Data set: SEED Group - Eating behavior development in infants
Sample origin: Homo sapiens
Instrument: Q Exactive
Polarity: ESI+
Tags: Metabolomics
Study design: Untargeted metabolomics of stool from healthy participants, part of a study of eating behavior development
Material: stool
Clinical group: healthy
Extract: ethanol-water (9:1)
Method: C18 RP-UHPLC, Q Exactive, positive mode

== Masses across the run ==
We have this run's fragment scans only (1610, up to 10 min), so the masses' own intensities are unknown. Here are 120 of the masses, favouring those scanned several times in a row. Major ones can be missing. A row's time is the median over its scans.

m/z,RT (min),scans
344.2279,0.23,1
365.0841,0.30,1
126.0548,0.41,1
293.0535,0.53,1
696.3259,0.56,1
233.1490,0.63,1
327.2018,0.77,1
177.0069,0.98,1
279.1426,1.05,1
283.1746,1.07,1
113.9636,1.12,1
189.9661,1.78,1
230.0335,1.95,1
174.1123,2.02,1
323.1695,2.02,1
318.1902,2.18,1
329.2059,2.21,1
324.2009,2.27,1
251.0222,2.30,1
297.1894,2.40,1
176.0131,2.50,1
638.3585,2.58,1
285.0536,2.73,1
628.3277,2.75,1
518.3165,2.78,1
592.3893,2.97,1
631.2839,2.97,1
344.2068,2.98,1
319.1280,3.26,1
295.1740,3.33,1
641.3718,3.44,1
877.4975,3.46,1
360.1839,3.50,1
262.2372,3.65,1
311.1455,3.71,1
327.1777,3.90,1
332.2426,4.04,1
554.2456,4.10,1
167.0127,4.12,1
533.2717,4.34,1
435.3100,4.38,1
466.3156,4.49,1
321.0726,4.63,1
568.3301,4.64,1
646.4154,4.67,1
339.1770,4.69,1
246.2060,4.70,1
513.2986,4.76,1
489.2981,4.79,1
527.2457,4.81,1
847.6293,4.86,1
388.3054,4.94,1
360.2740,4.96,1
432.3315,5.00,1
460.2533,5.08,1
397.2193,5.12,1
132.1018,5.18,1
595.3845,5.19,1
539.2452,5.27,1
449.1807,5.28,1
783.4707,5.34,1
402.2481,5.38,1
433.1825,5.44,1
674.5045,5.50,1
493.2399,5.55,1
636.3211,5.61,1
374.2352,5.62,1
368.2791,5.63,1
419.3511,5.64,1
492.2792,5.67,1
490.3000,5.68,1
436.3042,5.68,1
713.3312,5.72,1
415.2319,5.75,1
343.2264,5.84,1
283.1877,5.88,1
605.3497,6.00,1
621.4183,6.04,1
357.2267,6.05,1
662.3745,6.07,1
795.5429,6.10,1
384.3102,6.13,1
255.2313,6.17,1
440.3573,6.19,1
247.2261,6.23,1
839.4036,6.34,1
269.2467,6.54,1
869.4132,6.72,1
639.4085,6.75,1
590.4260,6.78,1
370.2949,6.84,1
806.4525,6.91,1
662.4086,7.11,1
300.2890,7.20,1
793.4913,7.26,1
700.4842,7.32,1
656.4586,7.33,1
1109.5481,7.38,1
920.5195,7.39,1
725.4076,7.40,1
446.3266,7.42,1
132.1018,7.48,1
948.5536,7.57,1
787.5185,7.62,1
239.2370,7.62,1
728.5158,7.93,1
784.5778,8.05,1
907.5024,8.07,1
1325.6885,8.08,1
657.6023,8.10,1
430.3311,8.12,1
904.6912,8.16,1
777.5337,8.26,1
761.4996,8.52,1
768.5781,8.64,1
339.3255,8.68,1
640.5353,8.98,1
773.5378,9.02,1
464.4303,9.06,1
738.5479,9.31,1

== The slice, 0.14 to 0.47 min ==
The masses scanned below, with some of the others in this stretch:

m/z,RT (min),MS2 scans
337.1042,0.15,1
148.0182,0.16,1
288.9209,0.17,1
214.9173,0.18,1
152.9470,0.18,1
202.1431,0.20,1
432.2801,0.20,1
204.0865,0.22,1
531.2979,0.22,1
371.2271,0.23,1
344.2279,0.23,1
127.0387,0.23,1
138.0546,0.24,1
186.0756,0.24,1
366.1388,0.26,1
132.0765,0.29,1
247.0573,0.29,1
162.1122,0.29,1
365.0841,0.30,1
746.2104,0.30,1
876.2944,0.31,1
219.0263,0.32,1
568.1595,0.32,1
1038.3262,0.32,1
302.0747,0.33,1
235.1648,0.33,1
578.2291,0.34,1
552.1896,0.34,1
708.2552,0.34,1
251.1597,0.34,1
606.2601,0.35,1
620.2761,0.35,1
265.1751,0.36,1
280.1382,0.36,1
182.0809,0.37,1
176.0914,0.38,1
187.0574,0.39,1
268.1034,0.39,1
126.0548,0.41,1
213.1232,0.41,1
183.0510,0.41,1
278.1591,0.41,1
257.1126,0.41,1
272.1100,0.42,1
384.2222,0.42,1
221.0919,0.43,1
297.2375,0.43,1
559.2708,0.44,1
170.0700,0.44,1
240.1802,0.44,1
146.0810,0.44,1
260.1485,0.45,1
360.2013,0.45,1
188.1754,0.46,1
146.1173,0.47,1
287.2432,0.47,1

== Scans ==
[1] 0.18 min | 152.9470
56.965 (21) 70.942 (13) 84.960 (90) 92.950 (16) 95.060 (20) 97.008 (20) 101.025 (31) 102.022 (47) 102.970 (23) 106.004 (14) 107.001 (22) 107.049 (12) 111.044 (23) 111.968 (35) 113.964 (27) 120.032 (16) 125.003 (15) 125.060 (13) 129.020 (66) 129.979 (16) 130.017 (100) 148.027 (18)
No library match. No formula scored well.

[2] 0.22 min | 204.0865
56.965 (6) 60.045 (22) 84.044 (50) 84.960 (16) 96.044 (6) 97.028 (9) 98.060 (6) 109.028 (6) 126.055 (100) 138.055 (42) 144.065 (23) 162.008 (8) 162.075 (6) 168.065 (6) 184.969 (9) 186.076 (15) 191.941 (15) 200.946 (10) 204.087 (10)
[M+H-H2O]+ of C8H15NO6; probably N-acetylglucosamine, CC(=O)NC1C(O)OC(CO)C(O)C1O or a near isomer. Confidence 0.75. Likely class: Organooxygen compounds.
Candidates for C8H15NO6 [M+H-H2O]+, with the chance of each: N-acetylglucosamine, CC(=O)NC1C(O)OC(CO)C(O)C1O, p=0.22; N-Acetyl-D-Mannosamine, CC(=O)NC(C=O)C(O)C(O)C(O)CO, p=0.05; not listed, p=0.73
Peaks: 60.045: C2H6NO+; 84.044: C4H6NO+; 96.044: C5H6NO+; 97.028: C5H5O2+; 98.060: C5H8NO+; 109.028: C6H5O2+; 126.055: C6H8NO2+; 138.055: C7H8NO2+; 144.065: C6H10NO3+; 162.075: C6H12NO4+; 168.065: C8H10NO3+; 186.076: C8H12NO4+; 204.087: precursor

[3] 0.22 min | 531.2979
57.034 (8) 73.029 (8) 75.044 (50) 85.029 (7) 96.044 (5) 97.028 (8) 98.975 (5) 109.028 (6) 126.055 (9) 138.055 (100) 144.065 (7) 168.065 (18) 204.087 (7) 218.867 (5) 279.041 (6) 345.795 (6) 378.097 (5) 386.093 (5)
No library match. No formula scored well. Fragments with one fitting formula: 144.065 C6H10NO3+, 138.055 C7H8NO2+, 126.055 C6H8NO2+, 85.029 C4H5O2+, 75.044 C3H7O2+, 73.029 C3H5O2+, 57.034 C3H5O+.

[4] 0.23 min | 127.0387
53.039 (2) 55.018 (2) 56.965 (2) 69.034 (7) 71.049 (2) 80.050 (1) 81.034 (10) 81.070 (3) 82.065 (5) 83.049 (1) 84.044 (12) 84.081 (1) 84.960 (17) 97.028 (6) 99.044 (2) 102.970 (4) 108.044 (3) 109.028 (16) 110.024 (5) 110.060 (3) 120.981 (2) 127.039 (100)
Composition C6H7O3+; not identified further.

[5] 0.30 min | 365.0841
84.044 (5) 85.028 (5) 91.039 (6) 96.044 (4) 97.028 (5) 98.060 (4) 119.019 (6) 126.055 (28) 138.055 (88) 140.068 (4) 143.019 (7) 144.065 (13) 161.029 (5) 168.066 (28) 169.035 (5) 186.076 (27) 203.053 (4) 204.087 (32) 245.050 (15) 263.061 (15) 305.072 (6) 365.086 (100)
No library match. No formula scored well. Fragments with one fitting formula: 168.066 C8H10NO3+, 144.065 C6H10NO3+, 138.055 C7H8NO2+, 126.055 C6H8NO2+, 91.039 C3H7O3+, 85.028 C4H5O2+, 84.044 C4H6NO+.

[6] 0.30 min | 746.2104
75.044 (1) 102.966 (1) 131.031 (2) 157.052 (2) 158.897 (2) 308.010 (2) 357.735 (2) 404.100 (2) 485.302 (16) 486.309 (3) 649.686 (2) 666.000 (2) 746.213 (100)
Ion formula probably C26H45KNO21+. This ion alone may not settle the call.

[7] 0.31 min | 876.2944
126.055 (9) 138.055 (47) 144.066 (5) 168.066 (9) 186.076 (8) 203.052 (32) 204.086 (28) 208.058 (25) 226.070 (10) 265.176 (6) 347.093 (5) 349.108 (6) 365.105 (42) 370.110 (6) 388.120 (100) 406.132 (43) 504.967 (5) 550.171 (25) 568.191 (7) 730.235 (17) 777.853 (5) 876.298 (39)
Likely formula C32H55NO25 ([M+Na]+, ion C32H55NNaO25+). Confidence 0.95.
Candidates for C32H55NO25 [M+Na]+, with the chance of each: Lacto-N-fucopentaose V, CC(=O)NC1C(OC2C(O)C(CO)OC(OC(C(O)CO)C(OC3OC(C)C(O)C(O)C3O)C(O)C=O)C2O)OC(CO)C(O)C1OC1OC(CO)C(O)C(O)C1O, p=0.20; CC(=O)NC1C(OC2C(O)C(CO)OC(OC3C(CO)OC(O)C(O)C3OC3OC(C)C(O)C(O)C3O)C2O)OC(CO)C(O)C1OC1OC(CO)C(O)C(O)C1O, p=0.17; CC(=O)NC1C(OC2C(O)C(CO)OC(OC3C(CO)OC(O)C(O)C3O)C2O)OC(CO)C(OC2OC(C)C(O)C(O)C2O)C1OC1OC(CO)C(O)C(O)C1O, p=0.11; CC(=O)NC1C(OC2C(O)C(CO)OC(OC3C(CO)OC(OC4OC(C)C(O)C(O)C4O)C(O)C3O)C2O)OC(CO)C(O)C1OC1OC(CO)C(O)C(O)C1O, p=0.06; not listed, p=0.46
Peaks: 126.055: C6H8NO2+; 138.055: C7H8NO2+; 144.066: C6H10NO3+; 168.066: C8H10NO3+; 186.076: C8H12NO4+; 203.052: C6H12NaO6+; 204.086: C8H14NO5+; 208.058: C8H11NNaO4+; 226.070: C8H13NNaO5+; 265.176: C14H26NaO3+; 347.093: C21H15O5+; 349.108: C21H17O5+; 365.105: C12H22NaO11+; 370.110: C14H21NNaO9+; 388.120: C14H23NNaO10+; 406.132: C14H25NNaO11+; 730.235: C26H45NNaO21+; 876.298: precursor

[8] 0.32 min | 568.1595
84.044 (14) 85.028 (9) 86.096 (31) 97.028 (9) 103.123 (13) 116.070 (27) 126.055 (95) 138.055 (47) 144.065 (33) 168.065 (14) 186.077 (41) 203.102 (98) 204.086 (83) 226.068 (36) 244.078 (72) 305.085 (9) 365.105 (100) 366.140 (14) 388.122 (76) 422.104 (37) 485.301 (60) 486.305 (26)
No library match. No formula scored well. Mass differences fit C6H10O4 to 422.104. Fragments with one fitting formula: 144.065 C6H10NO3+, 116.070 C5H10NO2+, 103.123 C5H15N2+, 97.028 C5H5O2+, 86.096 C5H12N+, 85.028 C4H5O2+, 84.044 C4H6NO+. Often a marker: 86.096 (leucine or isoleucine immonium); isomers are possible.

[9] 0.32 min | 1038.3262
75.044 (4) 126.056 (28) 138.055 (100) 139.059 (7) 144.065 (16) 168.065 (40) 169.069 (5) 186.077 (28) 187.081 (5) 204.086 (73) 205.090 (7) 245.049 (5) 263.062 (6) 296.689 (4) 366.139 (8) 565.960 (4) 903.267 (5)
Tentatively CC(=O)NC1C(OC2C(O)C(CO)OC(OC3C(CO)OC(O)C(O)C3OC3OC(C)C(O)C(O)C3O)C2O)OC(CO)C(OC2OC(CO)C(O)C(O)C2OC2OC(C)C(O)C(O)C2O)C1O or a related isomer (C38H65NO29, [M+K]+). Confidence 0.50.
Peaks: 75.044: C3H7O2+; 126.056: C6H8NO2+; 138.055: C7H8NO2+; 144.065: C6H10NO3+; 168.065: C8H10NO3+; 186.077: C8H12NO4+; 204.086: C8H14NO5+; 245.049: C6H13O10+; 263.062: C6H15O11+; 366.139: C14H24NO10+

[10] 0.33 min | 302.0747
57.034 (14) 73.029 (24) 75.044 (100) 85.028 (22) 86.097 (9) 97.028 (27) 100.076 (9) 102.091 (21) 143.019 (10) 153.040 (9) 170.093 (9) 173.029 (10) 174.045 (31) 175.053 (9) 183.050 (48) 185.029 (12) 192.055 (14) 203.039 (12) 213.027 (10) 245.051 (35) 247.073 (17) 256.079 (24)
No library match. No formula scored well. Fragments with one fitting formula: 100.076 C5H10NO+, 97.028 C5H5O2+, 86.097 C5H12N+, 85.028 C4H5O2+, 75.044 C3H7O2+, 73.029 C3H5O2+, 57.034 C3H5O+.

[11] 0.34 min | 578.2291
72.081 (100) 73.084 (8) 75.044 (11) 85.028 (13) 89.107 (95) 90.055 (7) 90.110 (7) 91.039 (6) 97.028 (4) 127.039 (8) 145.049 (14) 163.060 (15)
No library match. Candidate ion formulas, none certain: C22H36N5O13+, score 0.33. Fragments with one fitting formula: 127.039 C6H7O3+, 91.039 C3H7O3+, 90.055 C3H8NO2+, 89.107 C4H13N2+, 85.028 C4H5O2+, 75.044 C3H7O2+, 72.081 C4H10N+.

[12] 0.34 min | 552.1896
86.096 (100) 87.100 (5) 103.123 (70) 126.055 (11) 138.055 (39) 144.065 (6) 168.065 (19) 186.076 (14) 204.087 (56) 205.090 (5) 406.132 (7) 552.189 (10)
Likely formula C20H35NO15 ([M+Na]+, ion C20H35NNaO15+). Confidence 0.76.
Candidates for C20H35NO15 [M+Na]+, with the chance of each: Glycan Le-X Trisaccharide, CC(=O)NC1C(O)OC(CO)C(OC2OC(CO)C(O)C(O)C2O)C1OC1OC(C)C(O)C(O)C1O, p=0.08; globo-H, CC(=O)NC1C(O)OC(CO)C(O)C1OC1OC(CO)C(O)C(O)C1OC1OC(C)C(O)C(O)C1O, p=0.06; not listed, p=0.86
Peaks: 86.096: C5H12N+; 126.055: C6H8NO2+; 138.055: C7H8NO2+; 144.065: C6H10NO3+; 168.065: C8H10NO3+; 186.076: C8H12NO4+; 204.087: C8H14NO5+; 406.132: C14H25NNaO11+; 552.189: precursor

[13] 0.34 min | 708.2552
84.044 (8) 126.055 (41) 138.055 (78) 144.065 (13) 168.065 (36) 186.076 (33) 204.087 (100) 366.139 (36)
Tentatively (a-mannosyl)2-b-mannosyl-N-acetylglucosamine, CC(=O)NC1C(O)OC(CO)C(OC2OC(CO)C(O)C(OC3OC(CO)C(O)C(OC4OC(CO)C(O)C(O)C4O)C3O)C2O)C1O or a related isomer (C26H45NO21, [M+H]+). Confidence 0.53. Likely class: Organooxygen compounds.
Peaks: 84.044: C4H6NO+; 126.055: C6H8NO2+; 138.055: C7H8NO2+; 144.065: C6H10NO3+; 168.065: C8H10NO3+; 186.076: C8H12NO4+; 204.087: C8H14NO5+; 366.139: C14H24NO10+

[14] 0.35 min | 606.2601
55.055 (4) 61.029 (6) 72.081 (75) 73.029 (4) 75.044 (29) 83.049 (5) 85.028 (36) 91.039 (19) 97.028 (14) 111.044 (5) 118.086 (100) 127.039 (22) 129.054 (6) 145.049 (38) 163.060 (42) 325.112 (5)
Ion formula probably C23H44NO17+. Confidence 0.50.
Peaks: 55.055: C4H7+; 61.029: C2H5O2+; 72.081: C4H10N+; 73.029: C3H5O2+; 75.044: C3H7O2+; 83.049: C5H7O+; 85.028: C4H5O2+; 91.039: C3H7O3+; 97.028: C5H5O2+; 111.044: C6H7O2+; 118.086: C5H12NO2+; 127.039: C6H7O3+; 129.054: C6H9O3+; 145.049: C6H9O4+; 163.060: C6H11O5+; 325.112: C12H21O10+

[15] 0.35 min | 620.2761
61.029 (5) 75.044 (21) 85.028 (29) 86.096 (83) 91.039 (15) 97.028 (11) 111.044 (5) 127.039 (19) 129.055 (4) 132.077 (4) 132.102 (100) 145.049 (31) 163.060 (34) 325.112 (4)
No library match. No formula scored well. Fragments with one fitting formula: 132.102 C6H14NO2+, 97.028 C5H5O2+, 91.039 C3H7O3+, 86.096 C5H12N+, 85.028 C4H5O2+, 75.044 C3H7O2+. Often a marker: 86.096 (leucine or isoleucine immonium); isomers are possible.

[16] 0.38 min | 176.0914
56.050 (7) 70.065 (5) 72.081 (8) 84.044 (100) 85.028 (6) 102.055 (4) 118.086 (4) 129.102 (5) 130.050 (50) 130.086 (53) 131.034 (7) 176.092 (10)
[M+H]+ of C7H13NO4, probably Poly(gamma-ethyl L-glutamate), CCOC(=O)CCC(N)C(=O)O. Confidence 0.76. Likely class: Carboxylic acids and derivatives.
Candidates for C7H13NO4 [M+H]+, with the chance of each: Poly(gamma-ethyl L-glutamate), CCOC(=O)CCC(N)C(=O)O, p=0.76; not listed, p=0.24
Peaks: 56.050: C3H6N+; 70.065: C4H8N+; 72.081: C4H10N+; 84.044: C4H6NO+; 85.028: C4H5O2+; 102.055: C4H8NO2+ (piece *CCC(N)C(=O)O); 118.086: C5H12NO2+; 130.050: C5H8NO3+; 130.086: C6H12NO2+; 131.034: C5H7O4+; 176.092: precursor

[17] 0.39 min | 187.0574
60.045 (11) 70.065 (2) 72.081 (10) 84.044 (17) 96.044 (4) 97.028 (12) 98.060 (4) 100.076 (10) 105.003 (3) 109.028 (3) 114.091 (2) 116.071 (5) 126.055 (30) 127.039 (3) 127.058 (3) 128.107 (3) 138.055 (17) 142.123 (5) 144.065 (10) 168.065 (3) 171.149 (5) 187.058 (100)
Ion formula probably C6H12NaO5+. This scan alone may not settle the call.

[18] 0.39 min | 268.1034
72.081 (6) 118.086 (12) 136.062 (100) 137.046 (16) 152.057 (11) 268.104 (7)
[M+H]+ of C10H13N5O4, probably Adenosine, Nc1ncnc2c1ncn2C1OC(CO)C(O)C1O. Confidence 0.77. Likely class: Purine nucleosides.
Candidates for C10H13N5O4 [M+H]+, with the chance of each: Adenosine, Nc1ncnc2c1ncn2C1OC(CO)C(O)C1O, p=0.77; not listed, p=0.23
Peaks: 72.081: C4H10N+; 136.062: C5H6N5+ protonated adenine; 137.046: C5H5N4O+; 152.057: C5H6N5O+; 268.104: precursor

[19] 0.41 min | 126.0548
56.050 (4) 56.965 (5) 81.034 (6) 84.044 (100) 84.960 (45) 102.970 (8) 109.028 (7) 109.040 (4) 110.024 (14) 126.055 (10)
Likely formula C6H7NO2 ([M+H]+, ion C6H8NO2+). Confidence 0.88.
Candidates for C6H7NO2 [M+H]+, with the chance of each: 1-(3-hydroxy-1H-pyrrol-2-yl)ethanone, CC(=O)c1[nH]ccc1O, p=0.04; CC(=O)c1cc[nH]c1O (in silico), p=0.04; 1-(5-hydroxy-1H-pyrrol-2-yl)ethanone, CC(=O)c1ccc(O)[nH]1, p=0.04; not listed, p=0.88
Peaks: 56.050: C3H6N+; 81.034: C5H5O+; 84.044: C4H6NO+; 109.028: C6H5O2+; 110.024: C5H4NO2+; 126.055: precursor

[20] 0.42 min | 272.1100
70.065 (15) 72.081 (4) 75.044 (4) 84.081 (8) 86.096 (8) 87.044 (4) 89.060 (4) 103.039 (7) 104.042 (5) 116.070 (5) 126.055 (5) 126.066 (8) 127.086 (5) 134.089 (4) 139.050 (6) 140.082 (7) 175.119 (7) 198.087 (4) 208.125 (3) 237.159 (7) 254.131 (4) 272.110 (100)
Ion formula probably C10H19NNaO6+. This ion alone may not settle the call. Confidence 0.85.
Peaks: 70.065: C4H8N+; 72.081: C4H10N+; 75.044: C3H7O2+; 84.081: C5H10N+; 86.096: C5H12N+; 87.044: C4H7O2+; 89.060: C4H9O2+; 103.039: C4H7O3+; 116.070: C5H10NO2+; 126.055: C6H8NO2+; 272.110: precursor

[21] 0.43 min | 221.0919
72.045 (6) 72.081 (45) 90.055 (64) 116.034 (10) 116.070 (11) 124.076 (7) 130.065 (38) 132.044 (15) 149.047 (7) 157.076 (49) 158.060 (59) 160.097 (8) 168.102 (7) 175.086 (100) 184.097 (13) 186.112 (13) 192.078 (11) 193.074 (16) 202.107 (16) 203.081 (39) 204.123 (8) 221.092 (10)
[M+H]+ of C11H12N2O3; best candidate, uncertain: Oxindolylalanine, NC(CC1C(=O)Nc2ccccc21)C(=O)O. Confidence 0.53.
Candidates for C11H12N2O3 [M+H]+, with the chance of each: Oxindolylalanine, NC(CC1C(=O)Nc2ccccc21)C(=O)O, p=0.53; 2-(3-amino-2-oxo-3,4-dihydro-1H-quinolin-4-yl)acetic acid, NC1C(=O)Nc2ccccc2C1CC(=O)O, p=0.04; 2-amino-3-(3-hydroxyindol-3-yl)propanoic acid, NC(CC1(O)C=Nc2ccccc21)C(=O)O, p=0.04; O=C(O)C1CC2(O)c3ccccc3NC2N1, p=0.04; not listed, p=0.35
Peaks: 72.045: C3H6NO+; 90.055: C3H8NO2+; 116.034: C4H6NO3+; 116.070: C5H10NO2+; 124.076: C7H10NO+; 130.065: C9H8N+; 132.044: C8H6NO+; 157.076: C10H9N2+; 158.060: C10H8NO+; 175.086: C10H11N2O+; 193.074: C10H11NO3+•; 203.081: C11H11N2O2+; 221.092: precursor

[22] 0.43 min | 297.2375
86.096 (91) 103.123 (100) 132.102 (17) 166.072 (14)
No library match. No formula scored well. Fragments with one fitting formula: 103.123 C5H15N2+, 86.096 C5H12N+. Often a marker: 86.096 (leucine or isoleucine immonium); isomers are possible.

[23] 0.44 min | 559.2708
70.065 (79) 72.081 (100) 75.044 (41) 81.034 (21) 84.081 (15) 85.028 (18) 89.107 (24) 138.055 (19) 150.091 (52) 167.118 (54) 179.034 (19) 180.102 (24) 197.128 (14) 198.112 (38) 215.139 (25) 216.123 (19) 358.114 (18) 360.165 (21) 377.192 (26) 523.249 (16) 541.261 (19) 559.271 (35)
Ion formula probably C22H43N2O14+. This ion alone may not settle the call. Confidence 0.73.
Peaks: 70.065: C4H8N+; 72.081: C4H10N+; 75.044: C3H7O2+; 81.034: C5H5O+; 84.081: C5H10N+; 85.028: C4H5O2+; 89.107: C4H13N2+; 138.055: C7H8NO2+; 150.091: C9H12NO+; 167.118: C9H15N2O+; 179.034: C9H7O4+; 180.102: C10H14NO2+; 197.128: C10H17N2O2+; 198.112: C10H16NO3+; 215.139: C10H19N2O3+; 216.123: C10H18NO4+; 377.192: C16H29N2O8+; 523.249: C22H39N2O12+; 541.261: C22H41N2O13+; 559.271: precursor

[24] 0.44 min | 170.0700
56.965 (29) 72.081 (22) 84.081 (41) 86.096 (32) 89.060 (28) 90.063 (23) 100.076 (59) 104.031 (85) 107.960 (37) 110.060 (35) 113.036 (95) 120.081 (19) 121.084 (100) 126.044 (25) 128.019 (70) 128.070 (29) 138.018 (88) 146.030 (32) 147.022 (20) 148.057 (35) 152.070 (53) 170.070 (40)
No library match. No formula scored well. Fragments with one fitting formula: 110.060 C6H8NO+, 100.076 C5H10NO+, 89.060 C4H9O2+. Often a marker: 89.060 (polyethylene glycol unit); isomers are possible.

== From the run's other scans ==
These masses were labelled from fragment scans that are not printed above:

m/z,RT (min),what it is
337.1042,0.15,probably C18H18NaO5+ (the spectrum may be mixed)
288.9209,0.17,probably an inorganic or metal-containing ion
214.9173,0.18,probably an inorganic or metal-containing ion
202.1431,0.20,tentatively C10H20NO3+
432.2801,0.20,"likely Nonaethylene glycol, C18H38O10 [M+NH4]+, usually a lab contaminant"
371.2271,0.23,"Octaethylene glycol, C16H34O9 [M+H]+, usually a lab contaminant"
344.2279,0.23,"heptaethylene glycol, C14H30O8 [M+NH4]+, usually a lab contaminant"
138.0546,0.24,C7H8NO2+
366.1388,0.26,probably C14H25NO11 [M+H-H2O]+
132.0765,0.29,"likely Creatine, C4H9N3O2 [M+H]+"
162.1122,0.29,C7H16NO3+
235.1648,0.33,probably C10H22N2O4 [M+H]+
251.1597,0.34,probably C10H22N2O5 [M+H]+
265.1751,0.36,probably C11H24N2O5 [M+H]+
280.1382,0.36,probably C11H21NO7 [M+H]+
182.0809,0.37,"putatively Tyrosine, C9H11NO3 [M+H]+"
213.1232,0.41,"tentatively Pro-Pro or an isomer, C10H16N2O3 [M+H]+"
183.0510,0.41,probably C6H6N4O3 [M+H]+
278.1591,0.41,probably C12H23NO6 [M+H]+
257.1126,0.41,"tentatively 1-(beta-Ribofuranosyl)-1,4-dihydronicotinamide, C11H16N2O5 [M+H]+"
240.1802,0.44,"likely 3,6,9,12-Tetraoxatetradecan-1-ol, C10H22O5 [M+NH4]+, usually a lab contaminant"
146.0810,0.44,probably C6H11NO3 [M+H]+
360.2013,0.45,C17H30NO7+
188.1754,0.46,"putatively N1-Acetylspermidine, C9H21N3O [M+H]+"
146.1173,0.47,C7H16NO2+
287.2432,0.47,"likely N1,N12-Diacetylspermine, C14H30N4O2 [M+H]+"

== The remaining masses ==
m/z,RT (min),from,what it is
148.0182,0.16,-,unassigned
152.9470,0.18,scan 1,unassigned
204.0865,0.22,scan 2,"likely N-acetylglucosamine or an isomer, C8H15NO6 [M+H-H2O]+"
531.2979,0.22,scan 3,unassigned
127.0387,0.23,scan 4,probably C6H7O3+
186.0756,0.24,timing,probably [M+H-2H2O]+ of the molecule that gives 204.0865 (likely N-acetylglucosamine or an isomer)
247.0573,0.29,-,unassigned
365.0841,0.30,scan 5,unassigned
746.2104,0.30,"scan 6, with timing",probably [M+K]+ of the molecule that gives 708.2552 (tentatively (a-mannosyl)2-b-mannosyl-N-acetylglucosamine or an isomer)
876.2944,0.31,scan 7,probably C32H55NO25 [M+Na]+
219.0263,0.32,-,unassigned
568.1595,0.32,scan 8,unassigned
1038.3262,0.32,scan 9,"tentatively CC(=O)NC1C(OC2C(O)C(CO)OC(OC3C(CO)OC(O)C(O)C3OC3OC(C)C(O)C(O)C3O)C2O)OC(CO)C(OC2OC(CO)C(O)C(O)C2OC2OC(C)C(O)C(O)C2O)C1O or an isomer, C38H65NO29 [M+K]+"
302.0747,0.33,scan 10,unassigned
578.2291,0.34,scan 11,unassigned
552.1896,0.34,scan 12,probably C20H35NO15 [M+Na]+
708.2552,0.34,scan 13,"tentatively (a-mannosyl)2-b-mannosyl-N-acetylglucosamine or an isomer, C26H45NO21 [M+H]+"
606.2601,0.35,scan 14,tentatively C23H44NO17+
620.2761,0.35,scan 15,unassigned
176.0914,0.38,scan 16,"likely Poly(gamma-ethyl L-glutamate), C7H13NO4 [M+H]+"
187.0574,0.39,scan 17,tentatively C6H12NaO5+
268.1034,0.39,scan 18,"likely Adenosine, C10H13N5O4 [M+H]+"
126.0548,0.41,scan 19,probably C6H7NO2 [M+H]+
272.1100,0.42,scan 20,tentatively C10H19NNaO6+
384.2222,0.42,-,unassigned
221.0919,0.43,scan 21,"tentatively Oxindolylalanine, C11H12N2O3 [M+H]+"
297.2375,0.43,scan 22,unassigned
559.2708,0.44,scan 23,tentatively C22H43N2O14+
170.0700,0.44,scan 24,unassigned
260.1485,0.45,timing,probably [M+H-H2O]+ of the molecule that gives 278.1591 (C12H23NO6)

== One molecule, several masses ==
- At 0.22 min, 2 masses probably come from one molecule, likely N-acetylglucosamine or an isomer (C8H15NO6): 204.0865 [M+H-H2O]+ and 186.0756 [M+H-2H2O]+.
- At 0.34 min, 2 masses probably come from one molecule, tentatively (a-mannosyl)2-b-mannosyl-N-acetylglucosamine or an isomer (C26H45NO21): 708.2552 [M+H]+ and 746.2104 [M+K]+.
- At 0.41 min, 2 masses probably come from one molecule, C12H23NO6: 278.1591 [M+H]+ and 260.1485 [M+H-H2O]+.